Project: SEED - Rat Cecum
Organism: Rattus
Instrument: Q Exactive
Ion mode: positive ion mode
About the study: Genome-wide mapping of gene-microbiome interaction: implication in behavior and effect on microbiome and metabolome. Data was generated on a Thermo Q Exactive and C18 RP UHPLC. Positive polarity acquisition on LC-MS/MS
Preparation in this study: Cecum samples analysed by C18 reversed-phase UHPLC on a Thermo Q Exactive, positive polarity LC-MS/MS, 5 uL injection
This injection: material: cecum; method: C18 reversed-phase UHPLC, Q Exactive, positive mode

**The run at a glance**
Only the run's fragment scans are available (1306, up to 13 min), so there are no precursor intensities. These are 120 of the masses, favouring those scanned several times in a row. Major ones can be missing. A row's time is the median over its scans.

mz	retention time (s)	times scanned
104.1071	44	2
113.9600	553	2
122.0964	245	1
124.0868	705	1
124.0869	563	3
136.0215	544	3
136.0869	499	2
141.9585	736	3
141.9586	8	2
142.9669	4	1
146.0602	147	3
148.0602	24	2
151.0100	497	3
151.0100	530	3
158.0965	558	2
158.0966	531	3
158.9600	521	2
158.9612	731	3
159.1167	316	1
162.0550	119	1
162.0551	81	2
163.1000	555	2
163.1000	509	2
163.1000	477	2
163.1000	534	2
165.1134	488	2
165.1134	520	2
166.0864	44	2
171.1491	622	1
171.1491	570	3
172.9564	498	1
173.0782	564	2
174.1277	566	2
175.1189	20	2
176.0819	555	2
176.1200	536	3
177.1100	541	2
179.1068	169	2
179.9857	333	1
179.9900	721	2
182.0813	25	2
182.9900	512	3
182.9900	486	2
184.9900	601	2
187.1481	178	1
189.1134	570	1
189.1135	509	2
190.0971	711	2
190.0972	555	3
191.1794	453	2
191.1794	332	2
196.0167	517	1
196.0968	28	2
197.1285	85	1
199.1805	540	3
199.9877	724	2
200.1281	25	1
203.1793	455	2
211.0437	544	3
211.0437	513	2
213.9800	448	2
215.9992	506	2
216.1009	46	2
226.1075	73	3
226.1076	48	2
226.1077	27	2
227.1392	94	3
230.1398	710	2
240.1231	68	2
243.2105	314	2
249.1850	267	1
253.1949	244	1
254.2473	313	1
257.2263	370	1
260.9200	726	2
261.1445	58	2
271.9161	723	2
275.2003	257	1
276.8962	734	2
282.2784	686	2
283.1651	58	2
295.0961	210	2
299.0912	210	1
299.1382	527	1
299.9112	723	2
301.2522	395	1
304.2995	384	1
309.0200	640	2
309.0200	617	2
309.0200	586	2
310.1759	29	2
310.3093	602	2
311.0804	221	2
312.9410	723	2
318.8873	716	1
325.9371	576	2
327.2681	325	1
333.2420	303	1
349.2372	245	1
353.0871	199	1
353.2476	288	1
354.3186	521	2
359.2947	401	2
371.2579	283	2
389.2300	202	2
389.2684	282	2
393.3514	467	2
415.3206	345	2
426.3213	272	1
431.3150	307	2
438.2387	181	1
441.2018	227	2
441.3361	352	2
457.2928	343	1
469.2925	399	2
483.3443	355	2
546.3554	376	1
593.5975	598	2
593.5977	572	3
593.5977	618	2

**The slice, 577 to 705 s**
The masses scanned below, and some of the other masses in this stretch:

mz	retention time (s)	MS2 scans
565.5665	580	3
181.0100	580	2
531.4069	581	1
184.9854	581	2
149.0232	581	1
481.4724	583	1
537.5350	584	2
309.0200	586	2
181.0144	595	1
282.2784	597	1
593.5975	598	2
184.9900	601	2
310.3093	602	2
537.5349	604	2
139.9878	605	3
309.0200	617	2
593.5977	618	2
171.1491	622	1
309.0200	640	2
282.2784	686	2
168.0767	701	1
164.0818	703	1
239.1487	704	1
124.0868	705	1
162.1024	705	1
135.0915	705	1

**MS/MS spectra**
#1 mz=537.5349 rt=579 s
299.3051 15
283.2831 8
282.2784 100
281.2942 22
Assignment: [M+H]+ of C34H68N2O2; a weak lead is N-[2-(hexadecanoylamino)ethyl]hexadecanamide, CCCCCCCCCCCCCCCC(=O)NCCNC(=O)CCCCCCCCCCCCCCC or something close to it. Confidence 0.68. Class: Fatty Acyls.
Peak formulas, by exact mass:
- 299.3051: C18H39N2O+
- 282.2784: C18H36NO+
- 281.2942: C18H37N2+

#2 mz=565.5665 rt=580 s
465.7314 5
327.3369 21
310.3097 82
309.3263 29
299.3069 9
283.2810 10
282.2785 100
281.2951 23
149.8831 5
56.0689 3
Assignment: [M+H]+ of C36H72N2O2; probably N-[2-(hexadecanoylamino)ethyl]octadecanamide, CCCCCCCCCCCCCCCCCC(=O)NCCNC(=O)CCCCCCCCCCCCCCC or a near isomer. Confidence 0.73. Class: Fatty Acyls.
Peak formulas, by exact mass:
- 327.3369: C20H43N2O+
- 310.3097: C20H40NO+
- 309.3263: C20H41N2+
- 282.2785: C18H36NO+
- 281.2951: C18H37N2+

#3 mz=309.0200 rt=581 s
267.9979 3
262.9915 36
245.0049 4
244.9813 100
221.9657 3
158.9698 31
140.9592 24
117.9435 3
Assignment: Reads as inorganic or metal-containing ion. Confidence 0.80.

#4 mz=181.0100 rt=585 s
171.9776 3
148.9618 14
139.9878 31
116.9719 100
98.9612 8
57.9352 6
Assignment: Reads as inorganic or metal-containing ion. Confidence 0.80.

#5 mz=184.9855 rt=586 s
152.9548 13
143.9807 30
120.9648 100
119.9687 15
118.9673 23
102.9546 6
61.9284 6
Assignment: Reads as inorganic or metal-containing ion. Confidence 0.80.

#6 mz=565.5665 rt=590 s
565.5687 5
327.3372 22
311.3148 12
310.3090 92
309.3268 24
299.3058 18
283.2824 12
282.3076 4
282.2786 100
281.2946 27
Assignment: [M+H]+ of C36H72N2O2; probably N-[2-(hexadecanoylamino)ethyl]octadecanamide, CCCCCCCCCCCCCCCCCC(=O)NCCNC(=O)CCCCCCCCCCCCCCC or a near isomer. Confidence 0.73. Class: Fatty Acyls.
Peak formulas, by exact mass:
- 565.5687: C36H73N2O2+ precursor
- 327.3372: C20H43N2O+
- 309.3268: C20H41N2+
- 299.3058: C18H39N2O+
- 282.2786: C18H36NO+
- 281.2946: C18H37N2+

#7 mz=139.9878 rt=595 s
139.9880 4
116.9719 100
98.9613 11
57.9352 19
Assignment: Reads as inorganic or metal-containing ion. Confidence 0.80.

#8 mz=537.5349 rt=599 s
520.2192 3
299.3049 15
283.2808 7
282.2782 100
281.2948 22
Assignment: [M+H]+ of C34H68N2O2; a weak lead is N-[2-(hexadecanoylamino)ethyl]hexadecanamide, CCCCCCCCCCCCCCCC(=O)NCCNC(=O)CCCCCCCCCCCCCCC or something close to it. Confidence 0.68. Class: Fatty Acyls.
Peak formulas, by exact mass:
- 299.3049: C18H39N2O+
- 282.2782: C18H36NO+
- 281.2948: C18H37N2+

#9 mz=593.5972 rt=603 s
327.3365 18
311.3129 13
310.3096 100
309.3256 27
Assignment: [M+H]+ of C38H76N2O2; probably CCCCCCCCCCCCCCCCCC(=O)NCCNC(=O)CCCCCCCCCCCCCCCCC or a near isomer. Confidence 0.75. Class: Fatty Acyls.
Peak formulas, by exact mass:
- 327.3365: C20H43N2O+
- 310.3096: C20H40NO+
- 309.3256: C20H41N2+

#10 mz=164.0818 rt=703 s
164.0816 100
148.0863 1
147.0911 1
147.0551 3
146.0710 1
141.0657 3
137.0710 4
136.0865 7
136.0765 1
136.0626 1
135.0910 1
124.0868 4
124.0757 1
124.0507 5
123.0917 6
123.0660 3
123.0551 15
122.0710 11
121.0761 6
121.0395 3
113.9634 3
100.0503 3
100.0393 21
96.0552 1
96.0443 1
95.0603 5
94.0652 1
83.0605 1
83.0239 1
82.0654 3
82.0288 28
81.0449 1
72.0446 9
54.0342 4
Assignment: Composition C8H10N3O+; not identified further. Confidence 0.95.
Peak formulas, by exact mass:
- 164.0816: C8H10N3O+ precursor
- 147.0551: C8H7N2O+
- 137.0710: C7H9N2O+
- 136.0865: C7H10N3+
- 124.0507: C5H6N3O+
- 123.0551: C6H7N2O+
- 122.0710: C6H8N3+
- 121.0761: C7H9N2+
- 121.0395: C6H5N2O+
- 100.0503: C3H6N3O+
- 96.0443: C5H6NO+
- 95.0603: C5H7N2+
- 83.0605: C4H7N2+
- 83.0239: C3H3N2O+
- 82.0654: C5H8N+
- 82.0288: C4H4NO+
- 72.0446: C3H6NO+
- 54.0342: C3H4N+

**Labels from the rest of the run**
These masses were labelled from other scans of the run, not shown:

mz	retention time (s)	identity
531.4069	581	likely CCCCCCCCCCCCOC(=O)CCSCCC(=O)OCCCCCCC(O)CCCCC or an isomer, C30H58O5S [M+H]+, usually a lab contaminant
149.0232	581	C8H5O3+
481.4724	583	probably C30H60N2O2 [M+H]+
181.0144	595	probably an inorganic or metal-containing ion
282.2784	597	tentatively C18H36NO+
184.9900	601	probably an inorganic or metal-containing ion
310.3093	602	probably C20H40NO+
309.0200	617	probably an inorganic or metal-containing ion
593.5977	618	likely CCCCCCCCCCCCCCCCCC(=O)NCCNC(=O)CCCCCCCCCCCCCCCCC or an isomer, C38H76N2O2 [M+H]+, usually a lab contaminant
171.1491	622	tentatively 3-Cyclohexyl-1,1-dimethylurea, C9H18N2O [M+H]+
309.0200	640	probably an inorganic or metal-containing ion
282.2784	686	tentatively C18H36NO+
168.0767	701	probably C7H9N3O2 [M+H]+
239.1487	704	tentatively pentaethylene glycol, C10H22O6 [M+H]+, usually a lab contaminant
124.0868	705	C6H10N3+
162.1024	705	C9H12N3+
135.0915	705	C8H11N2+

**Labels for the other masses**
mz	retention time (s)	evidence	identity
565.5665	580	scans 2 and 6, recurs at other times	likely N-[2-(hexadecanoylamino)ethyl]octadecanamide or an isomer, C36H72N2O2 [M+H]+, usually a lab contaminant (perhaps background, or a peak's tail)
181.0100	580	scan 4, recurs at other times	probably an inorganic or metal-containing ion (perhaps background, or a peak's tail)
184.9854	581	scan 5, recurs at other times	probably an inorganic or metal-containing ion (perhaps background, or a peak's tail)
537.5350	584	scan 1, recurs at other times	tentatively N-[2-(hexadecanoylamino)ethyl]hexadecanamide or an isomer, C34H68N2O2 [M+H]+, usually a lab contaminant (perhaps background, or a peak's tail)
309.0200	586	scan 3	probably an inorganic or metal-containing ion
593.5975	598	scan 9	likely CCCCCCCCCCCCCCCCCC(=O)NCCNC(=O)CCCCCCCCCCCCCCCCC or an isomer, C38H76N2O2 [M+H]+, usually a lab contaminant
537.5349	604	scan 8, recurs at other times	tentatively N-[2-(hexadecanoylamino)ethyl]hexadecanamide or an isomer, C34H68N2O2 [M+H]+, usually a lab contaminant (perhaps background, or a peak's tail)
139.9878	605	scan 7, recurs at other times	probably an inorganic or metal-containing ion (perhaps background, or a peak's tail)
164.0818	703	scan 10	C8H10N3O+